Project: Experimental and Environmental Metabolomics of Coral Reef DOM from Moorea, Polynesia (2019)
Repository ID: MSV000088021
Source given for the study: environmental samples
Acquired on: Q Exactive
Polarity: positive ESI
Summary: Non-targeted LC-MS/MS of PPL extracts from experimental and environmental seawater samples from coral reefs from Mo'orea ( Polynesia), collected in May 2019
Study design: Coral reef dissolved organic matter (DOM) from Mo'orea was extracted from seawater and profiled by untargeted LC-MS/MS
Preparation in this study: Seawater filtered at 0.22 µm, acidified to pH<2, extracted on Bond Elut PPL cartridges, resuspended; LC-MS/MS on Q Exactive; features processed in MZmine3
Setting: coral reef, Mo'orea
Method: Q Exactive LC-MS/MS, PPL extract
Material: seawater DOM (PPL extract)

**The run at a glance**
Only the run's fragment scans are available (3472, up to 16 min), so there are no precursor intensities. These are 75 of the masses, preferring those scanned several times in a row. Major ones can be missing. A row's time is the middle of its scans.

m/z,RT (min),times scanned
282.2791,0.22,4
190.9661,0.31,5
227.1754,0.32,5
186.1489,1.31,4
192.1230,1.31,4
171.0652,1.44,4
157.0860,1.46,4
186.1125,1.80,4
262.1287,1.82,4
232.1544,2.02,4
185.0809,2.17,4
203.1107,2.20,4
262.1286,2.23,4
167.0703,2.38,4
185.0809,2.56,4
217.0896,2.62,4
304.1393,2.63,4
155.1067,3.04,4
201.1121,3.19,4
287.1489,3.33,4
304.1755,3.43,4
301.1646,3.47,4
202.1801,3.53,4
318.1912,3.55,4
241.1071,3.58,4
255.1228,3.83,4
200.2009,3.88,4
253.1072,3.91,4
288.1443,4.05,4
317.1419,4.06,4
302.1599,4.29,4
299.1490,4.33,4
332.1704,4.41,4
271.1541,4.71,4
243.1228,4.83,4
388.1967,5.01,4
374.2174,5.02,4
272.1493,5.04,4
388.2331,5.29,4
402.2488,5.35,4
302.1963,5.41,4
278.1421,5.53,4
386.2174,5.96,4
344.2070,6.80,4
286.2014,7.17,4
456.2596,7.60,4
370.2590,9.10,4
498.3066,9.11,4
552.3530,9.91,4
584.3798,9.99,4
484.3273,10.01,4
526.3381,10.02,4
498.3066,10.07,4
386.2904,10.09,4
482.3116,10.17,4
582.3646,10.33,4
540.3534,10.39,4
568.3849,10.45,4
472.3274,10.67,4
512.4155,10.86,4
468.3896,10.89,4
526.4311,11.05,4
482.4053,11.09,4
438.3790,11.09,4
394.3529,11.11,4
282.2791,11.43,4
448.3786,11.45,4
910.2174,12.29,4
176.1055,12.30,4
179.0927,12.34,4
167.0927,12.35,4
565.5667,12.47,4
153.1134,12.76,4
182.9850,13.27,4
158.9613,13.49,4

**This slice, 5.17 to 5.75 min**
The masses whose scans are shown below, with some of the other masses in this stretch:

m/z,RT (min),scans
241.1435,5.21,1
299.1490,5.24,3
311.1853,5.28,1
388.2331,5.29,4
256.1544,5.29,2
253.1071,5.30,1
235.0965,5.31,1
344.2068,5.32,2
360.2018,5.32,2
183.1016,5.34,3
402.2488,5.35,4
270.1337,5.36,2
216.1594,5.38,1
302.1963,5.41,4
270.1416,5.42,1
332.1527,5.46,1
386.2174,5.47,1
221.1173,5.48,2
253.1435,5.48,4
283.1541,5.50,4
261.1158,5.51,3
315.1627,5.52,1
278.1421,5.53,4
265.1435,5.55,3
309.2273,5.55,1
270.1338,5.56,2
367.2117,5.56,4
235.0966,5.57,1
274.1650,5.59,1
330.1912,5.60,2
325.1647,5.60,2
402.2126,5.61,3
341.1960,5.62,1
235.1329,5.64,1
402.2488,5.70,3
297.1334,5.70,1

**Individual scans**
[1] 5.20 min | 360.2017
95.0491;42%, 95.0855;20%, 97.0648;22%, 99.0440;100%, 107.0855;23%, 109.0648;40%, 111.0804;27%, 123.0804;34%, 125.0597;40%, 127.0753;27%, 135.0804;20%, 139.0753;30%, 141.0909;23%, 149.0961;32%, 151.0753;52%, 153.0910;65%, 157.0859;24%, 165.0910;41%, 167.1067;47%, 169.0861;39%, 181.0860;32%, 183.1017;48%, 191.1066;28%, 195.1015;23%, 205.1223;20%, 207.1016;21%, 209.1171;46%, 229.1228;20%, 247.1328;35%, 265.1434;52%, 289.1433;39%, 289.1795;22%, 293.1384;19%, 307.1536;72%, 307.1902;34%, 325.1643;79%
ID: C17H30NO7+; most likely C17H26O7 as [M+NH4]+. No structure assigned. Estimated probability 0.96.
Peaks: 95.0491 C6H7O+; 95.0855 C7H11+; 97.0648 C6H9O+; 99.0440 C5H7O2+; 107.0855 C8H11+; 109.0648 C7H9O+; 111.0804 C7H11O+; 141.0909 C8H13O2+; 157.0859 C8H13O3+; 169.0861 C9H13O3+; 181.0860 C10H13O3+; 191.1066 C12H15O2+; 195.1015 C11H15O3+; 209.1171 C12H17O3+; 229.1228 C15H17O2+; 247.1328 C15H19O3+; 265.1434 C15H21O4+; 289.1433 C17H21O4+; 293.1384 C16H21O5+; 307.1536 C17H23O5+; 325.1643 C17H25O6+

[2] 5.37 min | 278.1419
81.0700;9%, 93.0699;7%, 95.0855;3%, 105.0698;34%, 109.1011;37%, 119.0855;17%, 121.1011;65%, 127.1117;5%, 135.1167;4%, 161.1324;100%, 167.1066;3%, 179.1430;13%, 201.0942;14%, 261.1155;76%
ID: C12H24NO4S+; most likely C12H20O4S as [M+NH4]+. No structure assigned. Estimated probability 0.87.
Peaks: 81.0700 C6H9+; 93.0699 C7H9+; 105.0698 C8H9+; 109.1011 C8H13+; 119.0855 C9H11+; 127.1117 C8H15O+; 135.1167 C10H15+; 179.1430 C12H19O+; 201.0942 C10H17O2S+; 261.1155 C12H21O4S+

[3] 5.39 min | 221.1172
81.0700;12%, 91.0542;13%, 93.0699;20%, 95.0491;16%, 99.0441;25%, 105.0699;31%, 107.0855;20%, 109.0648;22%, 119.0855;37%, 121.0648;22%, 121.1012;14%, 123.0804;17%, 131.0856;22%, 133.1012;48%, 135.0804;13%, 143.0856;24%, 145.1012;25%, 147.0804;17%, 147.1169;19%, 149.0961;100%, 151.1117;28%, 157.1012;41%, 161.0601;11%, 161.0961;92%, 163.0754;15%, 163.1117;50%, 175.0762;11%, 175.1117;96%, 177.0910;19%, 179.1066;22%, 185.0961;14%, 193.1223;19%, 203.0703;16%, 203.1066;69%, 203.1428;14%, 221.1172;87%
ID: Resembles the [M+H-H2O]+ spectrum of artemisinin (CC1CCC2C(C)C(=O)OC3OC4(C)CCC1C32OO4, m/z 265.1434); the precursor differs by -C2H4O. Ion formula C13H17O3+. The scaffold is a hypothesis.
Peaks: 81.0700 C6H9+; 91.0542 C7H7+; 93.0699 C7H9+; 95.0491 C6H7O+; 105.0699 C8H9+; 107.0855 C8H11+; 109.0648 C7H9O+; 119.0855 C9H11+; 131.0856 C10H11+; 143.0856 C11H11+; 147.0804 C10H11O+; 147.1169 C11H15+; 157.1012 C12H13+; 161.0961 C11H13O+; 163.0754 C10H11O2+; 163.1117 C11H15O+; 175.1117 C12H15O+; 177.0910 C11H13O2+; 179.1066 C11H15O2+; 185.0961 C13H13O+; 193.1223 C12H17O2+; 203.1066 C13H15O2+; 221.1172 precursor

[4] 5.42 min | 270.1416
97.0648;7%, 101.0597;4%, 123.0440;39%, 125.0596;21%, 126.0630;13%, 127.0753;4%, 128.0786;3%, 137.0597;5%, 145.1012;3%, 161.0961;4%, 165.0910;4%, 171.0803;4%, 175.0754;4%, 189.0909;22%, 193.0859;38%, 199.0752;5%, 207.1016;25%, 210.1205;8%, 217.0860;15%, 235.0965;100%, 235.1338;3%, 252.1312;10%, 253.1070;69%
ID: Precursor loses H2O to 252.1312. Low-mass fragments fit 97.0648 C6H9O+.

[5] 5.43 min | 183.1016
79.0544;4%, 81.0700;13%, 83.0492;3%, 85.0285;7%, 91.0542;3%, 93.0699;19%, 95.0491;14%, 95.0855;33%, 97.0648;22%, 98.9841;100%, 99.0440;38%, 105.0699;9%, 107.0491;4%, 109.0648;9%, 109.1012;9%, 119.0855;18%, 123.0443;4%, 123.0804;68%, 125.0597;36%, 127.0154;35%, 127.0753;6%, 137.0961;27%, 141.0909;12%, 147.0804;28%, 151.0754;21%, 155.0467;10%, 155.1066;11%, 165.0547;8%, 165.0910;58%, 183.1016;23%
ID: Composition C10H15O3+; not identified further. Estimated probability 1.00.
Peaks: 79.0544 C6H7+; 81.0700 C6H9+; 85.0285 C4H5O2+; 93.0699 C7H9+; 95.0491 C6H7O+; 95.0855 C7H11+; 97.0648 C6H9O+; 99.0440 C5H7O2+; 105.0699 C8H9+; 107.0491 C7H7O+; 109.0648 C7H9O+; 109.1012 C8H13+; 119.0855 C9H11+; 141.0909 C8H13O2+; 147.0804 C10H11O+; 155.1066 C9H15O2+

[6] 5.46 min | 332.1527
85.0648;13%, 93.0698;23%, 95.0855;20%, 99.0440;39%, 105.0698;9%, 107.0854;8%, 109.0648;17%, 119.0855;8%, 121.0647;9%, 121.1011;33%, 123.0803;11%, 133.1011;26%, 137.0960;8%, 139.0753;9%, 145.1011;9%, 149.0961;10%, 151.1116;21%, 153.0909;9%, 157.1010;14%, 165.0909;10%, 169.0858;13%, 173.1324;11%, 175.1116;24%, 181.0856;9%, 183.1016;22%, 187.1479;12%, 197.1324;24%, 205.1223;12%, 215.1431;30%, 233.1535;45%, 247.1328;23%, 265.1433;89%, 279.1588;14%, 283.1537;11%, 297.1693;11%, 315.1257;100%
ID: Tentative composition C15H26NO5S+. Estimated probability 0.88.
Peaks: 85.0648 C5H9O+; 93.0698 C7H9+; 95.0855 C7H11+; 99.0440 C5H7O2+; 105.0698 C8H9+; 107.0854 C8H11+; 109.0648 C7H9O+; 119.0855 C9H11+; 151.1116 C10H15O+; 157.1010 C12H13+; 169.0858 C9H13O3+; 173.1324 C13H17+; 175.1116 C12H15O+; 181.0856 C10H13O3+; 187.1479 C14H19+; 205.1223 C13H17O2+; 233.1535 C15H21O2+; 247.1328 C15H19O3+; 265.1433 C15H21O4+; 283.1537 C15H23O5+; 315.1257 C15H23O5S+

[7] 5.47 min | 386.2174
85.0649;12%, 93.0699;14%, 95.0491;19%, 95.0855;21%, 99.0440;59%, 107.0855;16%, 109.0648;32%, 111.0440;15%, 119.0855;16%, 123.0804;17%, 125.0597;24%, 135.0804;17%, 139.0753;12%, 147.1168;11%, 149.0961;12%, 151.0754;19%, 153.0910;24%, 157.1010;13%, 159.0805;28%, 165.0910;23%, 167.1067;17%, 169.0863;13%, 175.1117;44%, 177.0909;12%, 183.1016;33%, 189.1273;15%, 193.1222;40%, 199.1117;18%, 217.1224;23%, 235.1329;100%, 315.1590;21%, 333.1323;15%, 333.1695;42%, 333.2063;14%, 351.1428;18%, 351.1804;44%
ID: Tentative composition C19H32NO7+. Estimated probability 0.89.
Peaks: 85.0649 C5H9O+; 93.0699 C7H9+; 95.0491 C6H7O+; 95.0855 C7H11+; 99.0440 C5H7O2+; 107.0855 C8H11+; 109.0648 C7H9O+; 111.0440 C6H7O2+; 119.0855 C9H11+; 147.1168 C11H15+; 157.1010 C12H13+; 159.0805 C11H11O+; 169.0863 C9H13O3+; 175.1117 C12H15O+; 177.0909 C11H13O2+; 189.1273 C13H17O+; 193.1222 C12H17O2+; 199.1117 C14H15O+; 235.1329 C14H19O3+; 315.1590 C19H23O4+; 333.1695 C19H25O5+; 351.1804 C19H27O6+

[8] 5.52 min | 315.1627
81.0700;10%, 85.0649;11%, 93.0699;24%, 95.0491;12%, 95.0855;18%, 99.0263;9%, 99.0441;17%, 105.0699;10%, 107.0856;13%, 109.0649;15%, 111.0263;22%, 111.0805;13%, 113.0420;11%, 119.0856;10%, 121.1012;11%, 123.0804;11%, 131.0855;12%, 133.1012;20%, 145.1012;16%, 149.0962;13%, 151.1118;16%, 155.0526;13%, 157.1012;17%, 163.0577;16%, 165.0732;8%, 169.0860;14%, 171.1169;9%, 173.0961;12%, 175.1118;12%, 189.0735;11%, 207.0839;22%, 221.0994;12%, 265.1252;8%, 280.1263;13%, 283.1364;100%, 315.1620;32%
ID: Tentative composition C16H27O4S+. Estimated probability 0.51.
Peaks: 81.0700 C6H9+; 85.0649 C5H9O+; 93.0699 C7H9+; 95.0491 C6H7O+; 95.0855 C7H11+; 99.0263 C5H7S+; 99.0441 C5H7O2+; 105.0699 C8H9+; 107.0856 C8H11+; 109.0649 C7H9O+; 111.0263 C6H7S+; 111.0805 C7H11O+; 113.0420 C6H9S+; 119.0856 C9H11+; 131.0855 C10H11+; 151.1118 C10H15O+; 155.0526 C8H11OS+; 157.1012 C12H13+; 163.0577 C10H11S+; 165.0732 C10H13S+; 169.0860 C9H13O3+; 171.1169 C13H15+; 173.0961 C12H13O+; 175.1118 C12H15O+; 221.0994 C13H17OS+; 265.1252 C15H21O2S+; 283.1364 C15H23O3S+; 315.1620 precursor

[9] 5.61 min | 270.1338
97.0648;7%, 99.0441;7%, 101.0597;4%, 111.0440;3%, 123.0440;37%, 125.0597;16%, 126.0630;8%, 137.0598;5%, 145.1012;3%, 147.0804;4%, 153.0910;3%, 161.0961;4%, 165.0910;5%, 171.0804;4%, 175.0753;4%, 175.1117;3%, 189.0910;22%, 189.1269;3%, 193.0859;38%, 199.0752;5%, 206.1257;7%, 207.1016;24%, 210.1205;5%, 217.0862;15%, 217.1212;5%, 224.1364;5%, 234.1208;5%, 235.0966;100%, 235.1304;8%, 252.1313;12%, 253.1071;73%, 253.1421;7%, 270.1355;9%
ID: C13H20NO5+; most likely C13H16O5 as [M+NH4]+. No structure assigned. Estimated probability 0.99.
Peaks: 97.0648 C6H9O+; 99.0441 C5H7O2+; 123.0440 C7H7O2+; 137.0598 C8H9O2+; 161.0961 C11H13O+; 171.0804 C12H11O+; 175.0753 C11H11O2+; 189.0910 C12H13O2+; 193.0859 C11H13O3+; 199.0752 C13H11O2+; 207.1016 C12H15O3+; 217.0862 C13H13O3+; 235.0966 C13H15O4+; 253.1071 C13H17O5+; 270.1355 precursor

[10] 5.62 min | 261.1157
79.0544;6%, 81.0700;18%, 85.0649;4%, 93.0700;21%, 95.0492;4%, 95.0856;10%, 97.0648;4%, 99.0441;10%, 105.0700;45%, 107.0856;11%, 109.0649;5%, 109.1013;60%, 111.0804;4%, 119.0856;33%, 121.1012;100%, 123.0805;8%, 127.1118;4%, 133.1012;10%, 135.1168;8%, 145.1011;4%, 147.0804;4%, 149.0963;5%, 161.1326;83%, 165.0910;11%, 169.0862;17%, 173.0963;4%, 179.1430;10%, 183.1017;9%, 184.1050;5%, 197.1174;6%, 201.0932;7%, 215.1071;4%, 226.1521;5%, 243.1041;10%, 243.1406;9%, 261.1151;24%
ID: This mass peaks at the same time as that of scan 2, and together they fit one molecule, C12H20O4S, as [M+NH4]+ there and [M+H]+ here. That would make the ion C12H21O4S+.
Peaks: 79.0544 C6H7+; 81.0700 C6H9+; 93.0700 C7H9+; 95.0856 C7H11+; 99.0441 C5H7O2+; 105.0700 C8H9+; 107.0856 C8H11+; 109.0649 C7H9O+; 109.1013 C8H13+; 111.0804 C7H11O+; 119.0856 C9H11+; 127.1118 C8H15O+; 135.1168 C10H15+; 161.1326 C12H17+; 169.0862 C9H13O3+; 179.1430 C12H19O+; 197.1174 C11H17O3+; 243.1041 C12H19O3S+; 261.1151 precursor

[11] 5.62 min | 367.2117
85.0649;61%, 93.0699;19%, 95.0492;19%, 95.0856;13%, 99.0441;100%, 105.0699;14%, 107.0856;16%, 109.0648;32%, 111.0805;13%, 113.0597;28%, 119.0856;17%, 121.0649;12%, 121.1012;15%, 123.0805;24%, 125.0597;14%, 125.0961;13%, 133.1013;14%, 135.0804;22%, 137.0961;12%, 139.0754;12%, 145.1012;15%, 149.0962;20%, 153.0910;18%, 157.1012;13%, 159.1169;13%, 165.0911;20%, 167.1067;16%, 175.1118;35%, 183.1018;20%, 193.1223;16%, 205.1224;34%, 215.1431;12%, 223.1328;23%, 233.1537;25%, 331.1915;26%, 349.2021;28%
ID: Composition C20H31O6+; not identified further. Estimated probability 0.97.
Peaks: 85.0649 C5H9O+; 93.0699 C7H9+; 95.0492 C6H7O+; 95.0856 C7H11+; 99.0441 C5H7O2+; 105.0699 C8H9+; 107.0856 C8H11+; 109.0648 C7H9O+; 111.0805 C7H11O+; 113.0597 C6H9O2+; 119.0856 C9H11+; 157.1012 C12H13+; 159.1169 C12H15+; 175.1118 C12H15O+; 193.1223 C12H17O2+; 205.1224 C13H17O2+; 215.1431 C15H19O+; 223.1328 C13H19O3+; 233.1537 C15H21O2+; 331.1915 C20H27O4+; 349.2021 C20H29O5+

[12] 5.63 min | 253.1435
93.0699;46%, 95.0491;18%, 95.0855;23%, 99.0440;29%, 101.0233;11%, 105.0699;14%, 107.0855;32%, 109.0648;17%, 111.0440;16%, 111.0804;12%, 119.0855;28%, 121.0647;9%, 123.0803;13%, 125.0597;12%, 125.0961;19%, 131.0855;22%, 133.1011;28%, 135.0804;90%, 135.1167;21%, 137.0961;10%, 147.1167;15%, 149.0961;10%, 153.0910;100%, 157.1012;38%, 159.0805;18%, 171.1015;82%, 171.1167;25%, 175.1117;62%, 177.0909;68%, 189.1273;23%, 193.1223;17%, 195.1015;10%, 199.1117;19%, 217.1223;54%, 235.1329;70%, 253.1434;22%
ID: C14H21O4+; most likely C14H20O4 as [M+H]+. No structure assigned. Estimated probability 0.87.
Peaks: 93.0699 C7H9+; 95.0491 C6H7O+; 95.0855 C7H11+; 99.0440 C5H7O2+; 101.0233 C4H5O3+; 105.0699 C8H9+; 107.0855 C8H11+; 109.0648 C7H9O+; 111.0440 C6H7O2+; 111.0804 C7H11O+; 119.0855 C9H11+; 131.0855 C10H11+; 135.1167 C10H15+; 147.1167 C11H15+; 157.1012 C12H13+; 159.0805 C11H11O+; 171.1015 C9H15O3+; 171.1167 C13H15+; 175.1117 C12H15O+; 177.0909 C11H13O2+; 189.1273 C13H17O+; 193.1223 C12H17O2+; 195.1015 C11H15O3+; 199.1117 C14H15O+; 217.1223 C14H17O2+; 235.1329 C14H19O3+; 253.1434 precursor

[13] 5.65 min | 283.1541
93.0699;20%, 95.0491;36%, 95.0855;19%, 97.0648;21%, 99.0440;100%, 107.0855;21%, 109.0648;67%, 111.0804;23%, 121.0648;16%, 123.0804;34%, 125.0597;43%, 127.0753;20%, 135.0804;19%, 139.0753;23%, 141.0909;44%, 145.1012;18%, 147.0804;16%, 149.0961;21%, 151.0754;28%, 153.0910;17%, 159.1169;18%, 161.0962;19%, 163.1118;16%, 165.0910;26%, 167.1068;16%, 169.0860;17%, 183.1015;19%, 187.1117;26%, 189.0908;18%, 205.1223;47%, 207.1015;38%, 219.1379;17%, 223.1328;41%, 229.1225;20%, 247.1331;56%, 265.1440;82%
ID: Composition C15H23O5+; not identified further. Estimated probability 1.00.
Peaks: 93.0699 C7H9+; 95.0491 C6H7O+; 95.0855 C7H11+; 97.0648 C6H9O+; 99.0440 C5H7O2+; 107.0855 C8H11+; 109.0648 C7H9O+; 111.0804 C7H11O+; 141.0909 C8H13O2+; 147.0804 C10H11O+; 159.1169 C12H15+; 161.0962 C11H13O+; 163.1118 C11H15O+; 169.0860 C9H13O3+; 187.1117 C13H15O+; 189.0908 C12H13O2+; 205.1223 C13H17O2+; 207.1015 C12H15O3+; 219.1379 C14H19O2+; 223.1328 C13H19O3+; 229.1225 C15H17O2+; 247.1331 C15H19O3+; 265.1440 C15H21O4+

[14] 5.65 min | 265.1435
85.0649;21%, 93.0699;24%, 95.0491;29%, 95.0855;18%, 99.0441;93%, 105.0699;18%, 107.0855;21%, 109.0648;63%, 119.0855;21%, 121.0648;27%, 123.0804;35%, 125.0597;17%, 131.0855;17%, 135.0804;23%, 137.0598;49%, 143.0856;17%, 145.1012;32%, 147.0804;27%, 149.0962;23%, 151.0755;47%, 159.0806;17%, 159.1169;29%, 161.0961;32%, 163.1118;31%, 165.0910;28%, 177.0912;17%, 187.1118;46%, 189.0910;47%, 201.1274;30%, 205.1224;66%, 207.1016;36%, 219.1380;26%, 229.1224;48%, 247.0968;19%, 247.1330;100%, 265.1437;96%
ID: Composition C15H21O4+; not identified further. Estimated probability 1.00.
Peaks: 85.0649 C5H9O+; 93.0699 C7H9+; 95.0491 C6H7O+; 95.0855 C7H11+; 99.0441 C5H7O2+; 105.0699 C8H9+; 107.0855 C8H11+; 109.0648 C7H9O+; 119.0855 C9H11+; 131.0855 C10H11+; 137.0598 C8H9O2+; 143.0856 C11H11+; 147.0804 C10H11O+; 159.0806 C11H11O+; 159.1169 C12H15+; 161.0961 C11H13O+; 163.1118 C11H15O+; 177.0912 C11H13O2+; 187.1118 C13H15O+; 189.0910 C12H13O2+; 201.1274 C14H17O+; 205.1224 C13H17O2+; 207.1016 C12H15O3+; 219.1380 C14H19O2+; 229.1224 C15H17O2+; 247.1330 C15H19O3+; 265.1437 precursor

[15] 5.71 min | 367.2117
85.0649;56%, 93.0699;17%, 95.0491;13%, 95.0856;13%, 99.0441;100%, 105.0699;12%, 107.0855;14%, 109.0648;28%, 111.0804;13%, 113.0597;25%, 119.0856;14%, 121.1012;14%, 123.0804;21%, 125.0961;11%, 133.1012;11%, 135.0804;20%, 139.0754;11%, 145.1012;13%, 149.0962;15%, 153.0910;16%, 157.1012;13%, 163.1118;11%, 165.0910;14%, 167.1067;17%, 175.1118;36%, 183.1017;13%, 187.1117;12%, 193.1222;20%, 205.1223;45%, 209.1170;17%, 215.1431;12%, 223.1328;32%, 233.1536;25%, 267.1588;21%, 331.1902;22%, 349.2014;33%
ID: Composition C20H31O6+; not identified further. Estimated probability 0.97.
Peaks: 85.0649 C5H9O+; 93.0699 C7H9+; 95.0491 C6H7O+; 95.0856 C7H11+; 99.0441 C5H7O2+; 105.0699 C8H9+; 107.0855 C8H11+; 109.0648 C7H9O+; 111.0804 C7H11O+; 113.0597 C6H9O2+; 119.0856 C9H11+; 157.1012 C12H13+; 163.1118 C11H15O+; 175.1118 C12H15O+; 187.1117 C13H15O+; 193.1222 C12H17O2+; 205.1223 C13H17O2+; 209.1170 C12H17O3+; 215.1431 C15H19O+; 223.1328 C13H19O3+; 233.1536 C15H21O2+; 267.1588 C15H23O4+; 331.1902 C20H27O4+; 349.2014 C20H29O5+

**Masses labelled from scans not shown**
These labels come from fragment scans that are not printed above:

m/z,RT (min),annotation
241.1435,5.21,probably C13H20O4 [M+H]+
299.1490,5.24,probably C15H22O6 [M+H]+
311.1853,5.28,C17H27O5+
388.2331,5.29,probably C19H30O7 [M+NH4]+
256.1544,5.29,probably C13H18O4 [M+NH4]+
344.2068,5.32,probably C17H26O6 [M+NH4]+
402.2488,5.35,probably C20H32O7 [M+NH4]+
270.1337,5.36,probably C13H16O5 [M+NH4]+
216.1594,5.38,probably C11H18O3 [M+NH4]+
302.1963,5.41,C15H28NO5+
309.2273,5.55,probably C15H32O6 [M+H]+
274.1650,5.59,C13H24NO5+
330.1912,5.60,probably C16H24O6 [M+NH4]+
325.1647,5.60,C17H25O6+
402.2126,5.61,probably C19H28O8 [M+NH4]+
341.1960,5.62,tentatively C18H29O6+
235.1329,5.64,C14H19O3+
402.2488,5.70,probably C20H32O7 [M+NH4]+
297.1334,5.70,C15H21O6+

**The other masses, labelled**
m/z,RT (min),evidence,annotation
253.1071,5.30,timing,probably [M+H]+ of the molecule that gives 270.1337 (C13H16O5)
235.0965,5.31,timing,probably [M+H-H2O]+ of the molecule that gives 270.1337 (C13H16O5)
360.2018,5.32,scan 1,probably C17H26O7 [M+NH4]+
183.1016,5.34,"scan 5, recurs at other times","C10H15O3+ (perhaps background, or a peak's tail)"
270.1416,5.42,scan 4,not assigned
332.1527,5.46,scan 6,tentatively C15H26NO5S+
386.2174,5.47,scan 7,tentatively C19H32NO7+
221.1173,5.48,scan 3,C13H17O3+
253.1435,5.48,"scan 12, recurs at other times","probably C14H20O4 [M+H]+ (perhaps background, or a peak's tail)"
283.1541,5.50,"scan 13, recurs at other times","C15H23O5+ (perhaps background, or a peak's tail)"
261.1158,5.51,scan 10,probably C12H20O4S [M+H]+
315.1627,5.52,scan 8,tentatively C16H27O4S+
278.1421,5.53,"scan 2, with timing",probably [M+NH4]+ of the molecule that gives 261.1158 (C12H20O4S)
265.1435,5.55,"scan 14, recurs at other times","C15H21O4+ (perhaps background, or a peak's tail)"
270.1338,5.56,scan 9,probably C13H16O5 [M+NH4]+
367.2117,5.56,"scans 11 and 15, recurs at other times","C20H31O6+ (perhaps background, or a peak's tail)"
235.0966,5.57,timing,probably [M+H-H2O]+ of the molecule that gives 270.1338 (C13H16O5)

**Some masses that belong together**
- At 5.36 min, 3 masses probably come from one molecule, C13H16O5: 270.1337 [M+NH4]+, 253.1071 [M+H]+ and 235.0965 [M+H-H2O]+.
- At 5.51 min, 2 masses probably come from one molecule, C12H20O4S: 261.1158 [M+H]+ and 278.1421 [M+NH4]+.
- At 5.56 min, 2 masses probably come from one molecule, C13H16O5: 270.1338 [M+NH4]+ and 235.0966 [M+H-H2O]+.